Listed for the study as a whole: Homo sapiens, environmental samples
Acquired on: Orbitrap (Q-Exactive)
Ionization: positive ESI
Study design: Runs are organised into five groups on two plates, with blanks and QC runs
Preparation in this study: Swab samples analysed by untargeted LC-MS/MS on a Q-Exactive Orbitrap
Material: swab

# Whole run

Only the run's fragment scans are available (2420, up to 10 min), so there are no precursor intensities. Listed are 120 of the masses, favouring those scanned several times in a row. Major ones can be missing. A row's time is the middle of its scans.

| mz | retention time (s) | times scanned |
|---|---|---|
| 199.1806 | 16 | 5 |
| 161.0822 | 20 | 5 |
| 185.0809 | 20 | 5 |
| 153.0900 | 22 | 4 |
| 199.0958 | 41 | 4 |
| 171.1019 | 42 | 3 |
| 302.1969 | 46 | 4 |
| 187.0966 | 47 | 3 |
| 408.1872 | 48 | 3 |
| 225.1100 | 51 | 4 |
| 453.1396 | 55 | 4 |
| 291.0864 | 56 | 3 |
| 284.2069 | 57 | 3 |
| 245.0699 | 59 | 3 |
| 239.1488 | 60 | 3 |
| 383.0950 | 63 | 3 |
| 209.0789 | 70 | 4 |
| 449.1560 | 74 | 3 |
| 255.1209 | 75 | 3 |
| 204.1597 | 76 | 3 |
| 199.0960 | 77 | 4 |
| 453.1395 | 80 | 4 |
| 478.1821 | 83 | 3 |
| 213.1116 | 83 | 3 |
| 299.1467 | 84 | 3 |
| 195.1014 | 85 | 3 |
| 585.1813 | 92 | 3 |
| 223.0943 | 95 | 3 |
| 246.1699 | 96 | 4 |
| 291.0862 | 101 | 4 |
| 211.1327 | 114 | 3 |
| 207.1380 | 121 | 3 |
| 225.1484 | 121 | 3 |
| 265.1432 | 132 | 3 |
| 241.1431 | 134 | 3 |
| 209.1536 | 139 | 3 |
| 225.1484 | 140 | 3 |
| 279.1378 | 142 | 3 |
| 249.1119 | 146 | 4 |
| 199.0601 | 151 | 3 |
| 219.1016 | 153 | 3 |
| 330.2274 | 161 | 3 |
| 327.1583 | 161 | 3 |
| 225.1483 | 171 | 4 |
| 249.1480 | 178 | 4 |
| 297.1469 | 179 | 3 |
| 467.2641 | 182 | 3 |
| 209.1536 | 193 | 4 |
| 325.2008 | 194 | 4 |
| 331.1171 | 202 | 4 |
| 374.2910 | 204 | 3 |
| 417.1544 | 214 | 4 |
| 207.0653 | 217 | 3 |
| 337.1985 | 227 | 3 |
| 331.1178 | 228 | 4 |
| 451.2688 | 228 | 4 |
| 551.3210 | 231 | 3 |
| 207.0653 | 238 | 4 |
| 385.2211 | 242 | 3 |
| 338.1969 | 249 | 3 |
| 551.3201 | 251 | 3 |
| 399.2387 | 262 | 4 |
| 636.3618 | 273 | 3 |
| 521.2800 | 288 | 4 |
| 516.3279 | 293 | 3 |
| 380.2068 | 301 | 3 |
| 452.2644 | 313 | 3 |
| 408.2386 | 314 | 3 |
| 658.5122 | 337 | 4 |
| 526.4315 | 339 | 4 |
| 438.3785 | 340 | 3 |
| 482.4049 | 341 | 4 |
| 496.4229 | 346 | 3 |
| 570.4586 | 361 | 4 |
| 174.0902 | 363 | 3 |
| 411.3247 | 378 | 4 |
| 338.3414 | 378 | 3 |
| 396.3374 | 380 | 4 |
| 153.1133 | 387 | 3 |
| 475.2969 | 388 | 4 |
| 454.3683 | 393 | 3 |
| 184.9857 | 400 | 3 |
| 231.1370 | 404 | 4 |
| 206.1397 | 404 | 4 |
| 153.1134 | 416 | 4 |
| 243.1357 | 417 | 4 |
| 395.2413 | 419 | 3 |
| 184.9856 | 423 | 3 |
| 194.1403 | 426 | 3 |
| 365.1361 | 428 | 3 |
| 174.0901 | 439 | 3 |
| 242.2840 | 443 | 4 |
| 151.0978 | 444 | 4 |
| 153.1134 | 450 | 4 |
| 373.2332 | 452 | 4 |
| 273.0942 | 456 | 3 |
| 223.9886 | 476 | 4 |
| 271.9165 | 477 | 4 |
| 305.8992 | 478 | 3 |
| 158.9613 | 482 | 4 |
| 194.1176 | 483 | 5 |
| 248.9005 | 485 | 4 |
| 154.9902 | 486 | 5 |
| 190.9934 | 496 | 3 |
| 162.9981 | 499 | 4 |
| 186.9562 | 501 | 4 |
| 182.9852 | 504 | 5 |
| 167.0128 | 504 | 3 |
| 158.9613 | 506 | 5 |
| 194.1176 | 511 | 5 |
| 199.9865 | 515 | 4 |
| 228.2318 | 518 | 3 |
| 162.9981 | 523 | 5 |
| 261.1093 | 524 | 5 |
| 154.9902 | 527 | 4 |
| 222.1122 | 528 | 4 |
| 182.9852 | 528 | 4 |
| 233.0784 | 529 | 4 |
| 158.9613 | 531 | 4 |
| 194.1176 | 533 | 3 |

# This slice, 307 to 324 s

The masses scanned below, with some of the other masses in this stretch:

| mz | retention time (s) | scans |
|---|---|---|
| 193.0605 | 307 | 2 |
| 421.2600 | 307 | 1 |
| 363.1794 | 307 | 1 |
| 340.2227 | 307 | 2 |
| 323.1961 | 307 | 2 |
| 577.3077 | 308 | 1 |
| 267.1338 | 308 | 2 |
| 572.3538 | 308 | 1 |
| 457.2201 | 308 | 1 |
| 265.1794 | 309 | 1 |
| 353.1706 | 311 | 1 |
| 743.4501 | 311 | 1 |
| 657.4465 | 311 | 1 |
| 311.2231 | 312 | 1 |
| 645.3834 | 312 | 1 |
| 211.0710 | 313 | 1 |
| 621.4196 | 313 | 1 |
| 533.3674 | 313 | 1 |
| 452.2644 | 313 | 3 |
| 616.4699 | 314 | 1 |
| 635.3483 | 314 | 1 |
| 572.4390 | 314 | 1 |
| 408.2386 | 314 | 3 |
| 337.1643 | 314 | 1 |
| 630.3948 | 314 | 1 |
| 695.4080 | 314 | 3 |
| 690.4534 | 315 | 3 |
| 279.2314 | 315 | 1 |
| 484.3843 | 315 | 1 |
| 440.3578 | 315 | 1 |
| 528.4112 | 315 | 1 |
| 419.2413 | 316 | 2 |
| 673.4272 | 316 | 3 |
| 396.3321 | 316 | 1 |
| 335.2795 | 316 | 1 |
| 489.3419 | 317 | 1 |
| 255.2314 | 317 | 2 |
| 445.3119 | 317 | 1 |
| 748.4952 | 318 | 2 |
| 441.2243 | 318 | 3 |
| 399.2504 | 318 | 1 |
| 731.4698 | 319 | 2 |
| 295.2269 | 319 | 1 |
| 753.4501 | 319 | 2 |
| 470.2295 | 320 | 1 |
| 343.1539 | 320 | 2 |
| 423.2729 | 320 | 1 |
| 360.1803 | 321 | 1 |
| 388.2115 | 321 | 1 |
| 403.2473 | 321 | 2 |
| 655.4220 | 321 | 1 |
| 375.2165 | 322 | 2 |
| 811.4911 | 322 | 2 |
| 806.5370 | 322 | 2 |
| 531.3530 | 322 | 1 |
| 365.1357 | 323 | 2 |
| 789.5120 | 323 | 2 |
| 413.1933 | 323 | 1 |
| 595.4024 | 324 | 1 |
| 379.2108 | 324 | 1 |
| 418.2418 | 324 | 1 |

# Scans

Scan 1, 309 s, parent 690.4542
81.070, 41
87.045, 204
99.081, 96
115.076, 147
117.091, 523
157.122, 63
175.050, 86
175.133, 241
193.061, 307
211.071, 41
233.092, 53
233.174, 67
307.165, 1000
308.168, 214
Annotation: Low-mass fragments fit 157.122 C9H17O2+, 117.091 C6H13O2+, 115.076 C6H11O2+, 99.081 C6H11O+, 87.045 C4H7O2+. No formula scored well. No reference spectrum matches.

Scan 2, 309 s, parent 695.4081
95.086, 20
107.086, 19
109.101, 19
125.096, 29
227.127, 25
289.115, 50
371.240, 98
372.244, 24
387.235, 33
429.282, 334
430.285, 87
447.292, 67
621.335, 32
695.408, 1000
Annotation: Low-mass fragments fit 109.101 C8H13+, 107.086 C8H11+, 95.086 C7H11+. No formula scored well. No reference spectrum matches.

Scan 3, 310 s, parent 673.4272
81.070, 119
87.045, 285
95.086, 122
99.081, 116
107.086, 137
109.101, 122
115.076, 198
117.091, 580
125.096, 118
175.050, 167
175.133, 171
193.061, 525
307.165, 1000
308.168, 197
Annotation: Low-mass fragments fit 117.091 C6H13O2+, 115.076 C6H11O2+, 109.101 C8H13+, 107.086 C8H11+, 99.081 C6H11O+, 95.086 C7H11+, 87.045 C4H7O2+, 81.070 C6H9+. No formula scored well. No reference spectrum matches.

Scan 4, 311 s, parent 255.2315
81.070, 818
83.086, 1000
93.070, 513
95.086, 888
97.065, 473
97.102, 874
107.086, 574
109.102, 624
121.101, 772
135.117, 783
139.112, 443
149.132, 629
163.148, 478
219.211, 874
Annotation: Ion formula C16H31O2+; adduct and structure open.
Peaks: 219.211: C16H27+ | 139.112: C9H15O+ | 135.117: C10H15+ | 109.102: C8H13+ | 107.086: C8H11+ | 97.102: C7H13+ | 97.065: C6H9O+ | 95.086: C7H11+ | 93.070: C7H9+ | 83.086: C6H11+ | 81.070: C6H9+

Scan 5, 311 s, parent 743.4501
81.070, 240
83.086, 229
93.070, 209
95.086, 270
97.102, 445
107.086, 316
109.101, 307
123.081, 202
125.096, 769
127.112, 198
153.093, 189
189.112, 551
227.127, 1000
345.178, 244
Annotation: Low-mass fragments fit 127.112 C8H15O+, 109.101 C8H13+, 107.086 C8H11+, 97.102 C7H13+, 95.086 C7H11+, 93.070 C7H9+, 83.086 C6H11+, 81.070 C6H9+. No formula scored well. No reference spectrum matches.

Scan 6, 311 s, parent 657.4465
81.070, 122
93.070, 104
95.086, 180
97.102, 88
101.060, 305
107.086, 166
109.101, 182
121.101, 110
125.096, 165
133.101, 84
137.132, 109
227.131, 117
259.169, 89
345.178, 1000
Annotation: Low-mass fragments fit 137.132 C10H17+, 109.101 C8H13+, 107.086 C8H11+, 101.060 C5H9O2+, 97.102 C7H13+, 95.086 C7H11+, 93.070 C7H9+, 81.070 C6H9+. Tentative formulas, best first: C38H61N2O7+ 0.27. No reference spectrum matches.

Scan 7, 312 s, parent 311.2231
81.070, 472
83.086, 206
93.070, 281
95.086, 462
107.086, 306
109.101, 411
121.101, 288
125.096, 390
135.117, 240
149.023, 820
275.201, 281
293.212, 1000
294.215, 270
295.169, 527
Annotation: Ion formula C18H31O4+; adduct and structure open.
Peaks: 293.212: C18H29O3+ | 275.201: C18H27O2+ | 135.117: C10H15+ | 109.101: C8H13+ | 107.086: C8H11+ | 95.086: C7H11+ | 93.070: C7H9+ | 83.086: C6H11+ | 81.070: C6H9+

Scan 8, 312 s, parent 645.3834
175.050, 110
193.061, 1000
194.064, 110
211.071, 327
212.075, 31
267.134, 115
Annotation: Ion formula C33H57O12+; adduct and structure open. This scan alone may not settle the call. Some main peaks are unassigned, so the spectrum may be mixed.

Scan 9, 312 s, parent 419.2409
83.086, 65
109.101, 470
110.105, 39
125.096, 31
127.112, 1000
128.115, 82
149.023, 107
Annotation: Best ion formula, uncertain: C24H35O6+.
Peaks: 149.023: C8H5O3+ | 127.112: C8H15O+ | 109.101: C8H13+ | 83.086: C6H11+

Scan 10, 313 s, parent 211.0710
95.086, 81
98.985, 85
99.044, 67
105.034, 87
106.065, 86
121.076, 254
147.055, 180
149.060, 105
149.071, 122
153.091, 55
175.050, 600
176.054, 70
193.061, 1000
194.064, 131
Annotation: Ion formula C9H11N2O4+; adduct and structure open.
Peaks: 193.061: C9H9N2O3+ | 175.050: C9H7N2O2+ | 149.071: C8H9N2O+ | 147.055: C8H7N2O+ | 121.076: C7H9N2+ | 106.065: C7H8N+ | 105.034: C7H5O+ | 99.044: C5H7O2+ | 95.086: C7H11+

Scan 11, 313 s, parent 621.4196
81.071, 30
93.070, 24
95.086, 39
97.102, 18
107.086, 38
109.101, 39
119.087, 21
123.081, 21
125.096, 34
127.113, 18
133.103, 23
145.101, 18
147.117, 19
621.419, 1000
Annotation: Likely formula C30H62O11 ([M+Na]+, ion C30H62NaO11+). Another ion of the same compound would help confirm this.
Peaks: 621.419: precursor | 147.117: C11H15+ | 145.101: C11H13+ | 109.101: C8H13+ | 107.086: C8H11+ | 97.102: C7H13+ | 95.086: C7H11+ | 93.070: C7H9+

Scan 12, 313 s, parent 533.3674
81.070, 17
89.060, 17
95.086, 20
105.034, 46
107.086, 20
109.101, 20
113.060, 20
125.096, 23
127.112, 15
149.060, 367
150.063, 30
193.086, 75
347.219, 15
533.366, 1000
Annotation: [M+Na]+ of C26H54O9; a weak lead is CCCCCCCCCCOCCOCCOCCOCCOCCOCCOCCOCCO or something close to it. Another ion of the same compound would help confirm this.
Peaks: 533.366: precursor | 193.086: C11H13O3+ | 149.060: C9H9O2+ | 113.060: C6H9O2+ | 109.101: C8H13+ | 107.086: C8H11+ | 105.034: C7H5O+ | 95.086: C7H11+ | 89.060: C4H9O2+ | 81.070: C6H9+

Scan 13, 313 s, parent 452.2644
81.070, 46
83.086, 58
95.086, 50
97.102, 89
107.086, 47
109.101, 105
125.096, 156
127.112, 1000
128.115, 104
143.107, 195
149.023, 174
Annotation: Tentative formulas, best first: C24H38NO7+ 0.75. If C24H38NO7+: fragment formulas: 149.023 C8H5O3+, 143.107 C8H15O2+, 127.112 C8H15O+, 109.101 C8H13+, 107.086 C8H11+, 97.102 C7H13+, 95.086 C7H11+, 83.086 C6H11+, 81.070 C6H9+. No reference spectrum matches.

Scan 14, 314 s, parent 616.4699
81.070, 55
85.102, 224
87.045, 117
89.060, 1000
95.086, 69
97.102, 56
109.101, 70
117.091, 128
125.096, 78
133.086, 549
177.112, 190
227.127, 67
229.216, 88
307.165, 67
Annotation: Low-mass fragments fit 117.091 C6H13O2+, 109.101 C8H13+, 97.102 C7H13+, 95.086 C7H11+, 89.060 C4H9O2+, 87.045 C4H7O2+, 85.102 C6H13+, 81.070 C6H9+. No formula scored well. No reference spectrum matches.

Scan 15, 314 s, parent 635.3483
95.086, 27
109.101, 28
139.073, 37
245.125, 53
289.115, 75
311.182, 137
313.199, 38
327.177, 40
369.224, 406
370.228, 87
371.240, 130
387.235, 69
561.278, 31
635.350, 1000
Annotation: Low-mass fragments fit 109.101 C8H13+, 95.086 C7H11+. No formula scored well. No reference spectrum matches.

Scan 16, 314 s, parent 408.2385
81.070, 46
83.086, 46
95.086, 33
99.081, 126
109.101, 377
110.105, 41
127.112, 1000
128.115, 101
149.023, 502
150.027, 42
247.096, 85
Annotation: Tentative formulas, best first: C22H34NO6+ 0.72. If C22H34NO6+: assigned product ions: 247.096 C14H15O4+, 149.023 C8H5O3+, 127.112 C8H15O+, 109.101 C8H13+, 99.081 C6H11O+, 83.086 C6H11+, 81.070 C6H9+. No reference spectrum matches.

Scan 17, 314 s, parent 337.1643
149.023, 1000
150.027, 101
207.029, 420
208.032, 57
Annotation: [M+H]+ of C18H24O6; probably Butylphthalyl butylglycolate, CCCCOC(=O)COC(=O)c1ccccc1C(=O)OCCCC or a near isomer. Class: Benzene and substituted derivatives.
Possible structures for C18H24O6 [M+H]+ (probability): 0.21 Butylphthalyl butylglycolate, CCCCOC(=O)COC(=O)c1ccccc1C(=O)OCCCC | 0.03 CCCCC(CC)COC(=O)c1ccccc1C(=O)OCC(=O)O (in silico) | 0.76 other
Peaks: 207.029: C10H7O5+ | 149.023: C8H5O3+

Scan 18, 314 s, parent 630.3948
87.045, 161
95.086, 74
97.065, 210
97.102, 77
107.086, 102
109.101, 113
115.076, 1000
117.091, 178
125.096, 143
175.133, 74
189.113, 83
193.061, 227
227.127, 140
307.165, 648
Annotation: Low-mass fragments fit 117.091 C6H13O2+, 115.076 C6H11O2+, 109.101 C8H13+, 107.086 C8H11+, 97.102 C7H13+, 97.065 C6H9O+, 95.086 C7H11+, 87.045 C4H7O2+. No formula scored well. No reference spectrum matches.

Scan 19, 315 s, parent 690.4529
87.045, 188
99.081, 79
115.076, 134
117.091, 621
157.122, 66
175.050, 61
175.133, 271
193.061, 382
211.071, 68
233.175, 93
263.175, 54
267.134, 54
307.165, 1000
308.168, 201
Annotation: Low-mass fragments fit 117.091 C6H13O2+, 115.076 C6H11O2+, 99.081 C6H11O+, 87.045 C4H7O2+. No formula scored well. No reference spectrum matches.

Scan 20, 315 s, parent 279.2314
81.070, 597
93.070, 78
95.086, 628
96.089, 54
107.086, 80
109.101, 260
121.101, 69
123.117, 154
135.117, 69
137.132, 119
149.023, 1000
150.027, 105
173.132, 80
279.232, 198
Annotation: Ion formula C18H31O2+; adduct and structure open. Class: Fatty Acyls.
Peaks: 279.232: precursor | 137.132: C10H17+ | 135.117: C10H15+ | 123.117: C9H15+ | 109.101: C8H13+ | 107.086: C8H11+ | 95.086: C7H11+ | 93.070: C7H9+ | 81.070: C6H9+

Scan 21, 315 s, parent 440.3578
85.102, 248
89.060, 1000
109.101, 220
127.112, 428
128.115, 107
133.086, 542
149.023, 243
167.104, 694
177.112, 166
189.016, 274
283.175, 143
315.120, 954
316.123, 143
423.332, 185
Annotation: Best ion formula, uncertain: C22H50NO7+.
Possible structures for C22H46O7 [M+NH4]+ (probability): 0.38 CCCCCCCCCCOCCOCCOCCOCCOCCOCCO | 0.04 OCCCCCCCCCCCCOCCOCCOCCOCCOCCO | 0.58 other
Peaks: 423.332: C22H47O7+ | 283.175: C12H27O7+ | 177.112: C8H17O4+ | 127.112: C8H15O+ | 109.101: C8H13+ | 89.060: C4H9O2+ | 85.102: C6H13+

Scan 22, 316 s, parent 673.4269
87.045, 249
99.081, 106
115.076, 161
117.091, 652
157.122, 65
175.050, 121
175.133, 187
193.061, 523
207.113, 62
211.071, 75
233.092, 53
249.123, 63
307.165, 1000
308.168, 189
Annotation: Best ion formula, uncertain: C34H61N2O11+. Another ion of the same compound would help confirm this.
Peaks: 307.165: C16H23N2O4+ | 249.123: C13H17N2O3+ | 233.092: C12H13N2O3+ | 211.071: C9H11N2O4+ | 207.113: C11H15N2O2+ | 193.061: C9H9N2O3+ | 175.133: C9H19O3+ | 175.050: C9H7N2O2+ | 157.122: C9H17O2+ | 117.091: C6H13O2+ | 115.076: C6H11O2+ | 99.081: C6H11O+ | 87.045: C4H7O2+

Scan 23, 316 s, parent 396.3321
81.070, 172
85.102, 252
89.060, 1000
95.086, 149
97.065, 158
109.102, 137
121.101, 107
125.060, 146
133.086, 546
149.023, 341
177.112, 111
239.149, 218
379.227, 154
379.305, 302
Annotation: Best ion formula, uncertain: C20H46NO6+.
Possible structures for C20H42O6 [M+NH4]+ (probability): 0.33 2-[2-[2-[2-(2-decoxyethoxy)ethoxy]ethoxy]ethoxy]ethanol, CCCCCCCCCCOCCOCCOCCOCCOCCO | 0.03 CC(C)CCCCCCCOCCOCCOCCOCCOCCO | 0.64 other
Peaks: 379.305: C20H43O6+ | 239.149: C10H23O6+ | 177.112: C8H17O4+ | 125.060: C7H9O2+ | 109.102: C8H13+ | 97.065: C6H9O+ | 95.086: C7H11+ | 89.060: C4H9O2+ | 85.102: C6H13+ | 81.070: C6H9+

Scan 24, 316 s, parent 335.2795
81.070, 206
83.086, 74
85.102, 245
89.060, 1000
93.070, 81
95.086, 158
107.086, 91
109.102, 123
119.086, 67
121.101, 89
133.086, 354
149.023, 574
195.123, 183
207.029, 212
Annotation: Likely formula C18H38O5 ([M+H]+, ion C18H39O5+). This scan alone may not settle the call.
Possible structures for C18H38O5 [M+H]+ (probability): 0.44 2-[2-[2-(2-decoxyethoxy)ethoxy]ethoxy]ethanol, CCCCCCCCCCOCCOCCOCCOCCO | 0.05 2-[2-[2-[2-(3-methylnonoxy)ethoxy]ethoxy]ethoxy]ethanol, CCCCCCC(C)CCOCCOCCOCCOCCO | 0.03 2-[2-[2-[2-(2-methylnonoxy)ethoxy]ethoxy]ethoxy]ethanol, CCCCCCCC(C)COCCOCCOCCOCCO | 0.48 other
Peaks: 195.123: C8H19O5+ | 119.086: C9H11+ | 109.102: C8H13+ | 107.086: C8H11+ | 95.086: C7H11+ | 93.070: C7H9+ | 85.102: C6H13+ | 83.086: C6H11+ | 81.070: C6H9+

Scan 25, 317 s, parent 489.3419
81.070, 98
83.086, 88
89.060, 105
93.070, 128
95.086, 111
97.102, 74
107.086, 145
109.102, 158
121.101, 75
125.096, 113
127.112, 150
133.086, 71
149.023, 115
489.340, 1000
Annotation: Likely formula C24H50O8 ([M+Na]+, ion C24H50NaO8+). Another ion of the same compound would help confirm this.
Peaks: 489.340: precursor | 127.112: C8H15O+ | 109.102: C8H13+ | 107.086: C8H11+ | 97.102: C7H13+ | 95.086: C7H11+ | 93.070: C7H9+ | 89.060: C4H9O2+ | 83.086: C6H11+ | 81.070: C6H9+

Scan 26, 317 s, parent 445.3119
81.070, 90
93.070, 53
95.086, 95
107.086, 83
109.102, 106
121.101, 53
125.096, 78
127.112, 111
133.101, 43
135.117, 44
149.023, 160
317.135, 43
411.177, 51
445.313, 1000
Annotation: Likely formula C22H46O7 ([M+Na]+, ion C22H46NaO7+). Another ion of the same compound would help confirm this.
Peaks: 445.313: precursor | 135.117: C10H15+ | 127.112: C8H15O+ | 109.102: C8H13+ | 107.086: C8H11+ | 95.086: C7H11+ | 93.070: C7H9+ | 81.070: C6H9+

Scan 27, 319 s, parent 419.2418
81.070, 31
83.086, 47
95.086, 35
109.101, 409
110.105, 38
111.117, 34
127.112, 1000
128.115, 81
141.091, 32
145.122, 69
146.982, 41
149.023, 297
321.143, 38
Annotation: Best ion formula, uncertain: C24H35O6+.
Peaks: 149.023: C8H5O3+ | 145.122: C8H17O2+ | 127.112: C8H15O+ | 109.101: C8H13+ | 83.086: C6H11+

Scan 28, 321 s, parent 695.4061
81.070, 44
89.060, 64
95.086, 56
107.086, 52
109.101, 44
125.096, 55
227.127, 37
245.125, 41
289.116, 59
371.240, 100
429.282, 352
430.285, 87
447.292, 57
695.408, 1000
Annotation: Low-mass fragments fit 109.101 C8H13+, 107.086 C8H11+, 95.086 C7H11+, 89.060 C4H9O2+, 81.070 C6H9+. No formula scored well. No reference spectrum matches.

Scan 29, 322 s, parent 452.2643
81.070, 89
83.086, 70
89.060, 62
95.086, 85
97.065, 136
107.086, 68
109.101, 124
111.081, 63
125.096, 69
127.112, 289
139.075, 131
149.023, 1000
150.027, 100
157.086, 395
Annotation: Tentative formulas, best first: C24H38NO7+ 0.75. If C24H38NO7+: assigned ions: 157.086 C8H13O3+, 149.023 C8H5O3+, 139.075 C8H11O2+, 127.112 C8H15O+, 111.081 C7H11O+, 109.101 C8H13+, 107.086 C8H11+, 97.065 C6H9O+, 95.086 C7H11+, 83.086 C6H11+, 81.070 C6H9+. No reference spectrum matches.

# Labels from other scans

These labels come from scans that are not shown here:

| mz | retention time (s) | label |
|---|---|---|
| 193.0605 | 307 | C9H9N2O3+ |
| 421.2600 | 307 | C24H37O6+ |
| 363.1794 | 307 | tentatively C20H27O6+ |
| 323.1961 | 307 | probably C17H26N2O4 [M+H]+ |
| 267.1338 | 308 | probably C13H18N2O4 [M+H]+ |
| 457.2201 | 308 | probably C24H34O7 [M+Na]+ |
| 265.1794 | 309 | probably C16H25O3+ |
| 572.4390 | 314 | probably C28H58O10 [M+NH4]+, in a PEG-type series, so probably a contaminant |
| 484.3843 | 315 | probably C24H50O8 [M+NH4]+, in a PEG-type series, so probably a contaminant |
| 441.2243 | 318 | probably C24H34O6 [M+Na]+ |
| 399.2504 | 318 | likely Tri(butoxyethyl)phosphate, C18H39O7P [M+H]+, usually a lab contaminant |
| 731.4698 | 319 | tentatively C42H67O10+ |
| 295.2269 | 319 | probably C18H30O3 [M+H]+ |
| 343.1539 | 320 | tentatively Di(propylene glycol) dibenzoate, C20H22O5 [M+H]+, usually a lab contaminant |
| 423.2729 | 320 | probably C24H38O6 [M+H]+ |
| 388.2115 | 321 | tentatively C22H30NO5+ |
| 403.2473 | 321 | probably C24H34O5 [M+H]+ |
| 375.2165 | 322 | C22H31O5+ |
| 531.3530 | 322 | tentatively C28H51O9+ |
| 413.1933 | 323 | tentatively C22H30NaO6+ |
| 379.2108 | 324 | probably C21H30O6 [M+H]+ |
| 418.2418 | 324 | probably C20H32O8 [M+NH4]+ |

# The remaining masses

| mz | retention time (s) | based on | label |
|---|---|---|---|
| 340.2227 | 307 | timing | probably [M+NH4]+ of the molecule that gives 323.1961 (C17H26N2O4) |
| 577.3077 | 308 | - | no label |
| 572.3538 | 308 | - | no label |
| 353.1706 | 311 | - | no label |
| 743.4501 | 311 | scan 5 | no label |
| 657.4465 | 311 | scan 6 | no label |
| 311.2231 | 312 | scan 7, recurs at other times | C18H31O4+ (perhaps background, or a peak's tail) |
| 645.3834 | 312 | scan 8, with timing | probably C33H57O12+ (the spectrum may be mixed), though it may just be [2M+H]+ of the molecule that gives 323.1961 (C17H26N2O4) |
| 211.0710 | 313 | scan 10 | C9H11N2O4+ |
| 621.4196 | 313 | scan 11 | probably C30H62O11 [M+Na]+ |
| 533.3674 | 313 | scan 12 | tentatively CCCCCCCCCCOCCOCCOCCOCCOCCOCCOCCOCCO or an isomer, C26H54O9 [M+Na]+, usually a lab contaminant |
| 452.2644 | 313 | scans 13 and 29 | no label |
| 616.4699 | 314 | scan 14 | no label |
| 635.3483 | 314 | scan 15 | no label |
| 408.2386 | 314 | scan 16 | no label |
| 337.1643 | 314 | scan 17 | likely Butylphthalyl butylglycolate or an isomer, C18H24O6 [M+H]+, usually a lab contaminant |
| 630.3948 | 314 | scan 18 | no label |
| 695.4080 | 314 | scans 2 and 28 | no label |
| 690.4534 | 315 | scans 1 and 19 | no label |
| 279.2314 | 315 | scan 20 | C18H31O2+ |
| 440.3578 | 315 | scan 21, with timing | probably [M+NH4]+ of the molecule that gives 445.3119 (C22H46O7) |
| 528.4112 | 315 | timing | probably [M+NH4]+ of the molecule that gives 533.3674 (tentatively CCCCCCCCCCOCCOCCOCCOCCOCCOCCOCCOCCO or an isomer), usually a lab contaminant |
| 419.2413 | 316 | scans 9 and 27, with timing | probably [M+H]+ of the molecule that gives 441.2243 (C24H34O6) |
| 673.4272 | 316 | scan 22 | tentatively C34H61N2O11+ |
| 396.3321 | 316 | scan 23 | tentatively C20H46NO6+, in a PEG-type series, so probably a contaminant |
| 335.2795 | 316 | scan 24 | probably C18H38O5 [M+H]+ |
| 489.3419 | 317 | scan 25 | probably C24H50O8 [M+Na]+ |
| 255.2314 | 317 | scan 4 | C16H31O2+ |
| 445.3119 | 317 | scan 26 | probably C22H46O7 [M+Na]+ |
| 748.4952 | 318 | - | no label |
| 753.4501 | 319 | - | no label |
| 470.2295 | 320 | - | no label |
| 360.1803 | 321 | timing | probably [M+NH4]+ of the molecule that gives 343.1539 (tentatively Di(propylene glycol) dibenzoate), usually a lab contaminant |
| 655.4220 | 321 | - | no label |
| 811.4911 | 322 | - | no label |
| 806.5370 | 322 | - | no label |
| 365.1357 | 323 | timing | probably [M+Na]+ of the molecule that gives 343.1539 (tentatively Di(propylene glycol) dibenzoate), usually a lab contaminant |
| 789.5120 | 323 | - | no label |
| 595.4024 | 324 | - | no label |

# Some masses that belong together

- At 307 s, 2 masses probably come from one molecule, C17H26N2O4: 323.1961 [M+H]+ and 340.2227 [M+NH4]+.
- At 313 s, 2 masses probably come from one molecule, tentatively CCCCCCCCCCOCCOCCOCCOCCOCCOCCOCCOCCO or an isomer (C26H54O9), usually a lab contaminant: 533.3674 [M+Na]+ and 528.4112 [M+NH4]+.
- At 317 s, 2 masses probably come from one molecule, C22H46O7: 445.3119 [M+Na]+ and 440.3578 [M+NH4]+.
- At 318 s, 2 masses probably come from one molecule, C24H34O6: 441.2243 [M+Na]+ and 419.2413 [M+H]+.
- At 320 s, 3 masses probably come from one molecule, tentatively Di(propylene glycol) dibenzoate (C20H22O5), usually a lab contaminant: 343.1539 [M+H]+, 365.1357 [M+Na]+ and 360.1803 [M+NH4]+.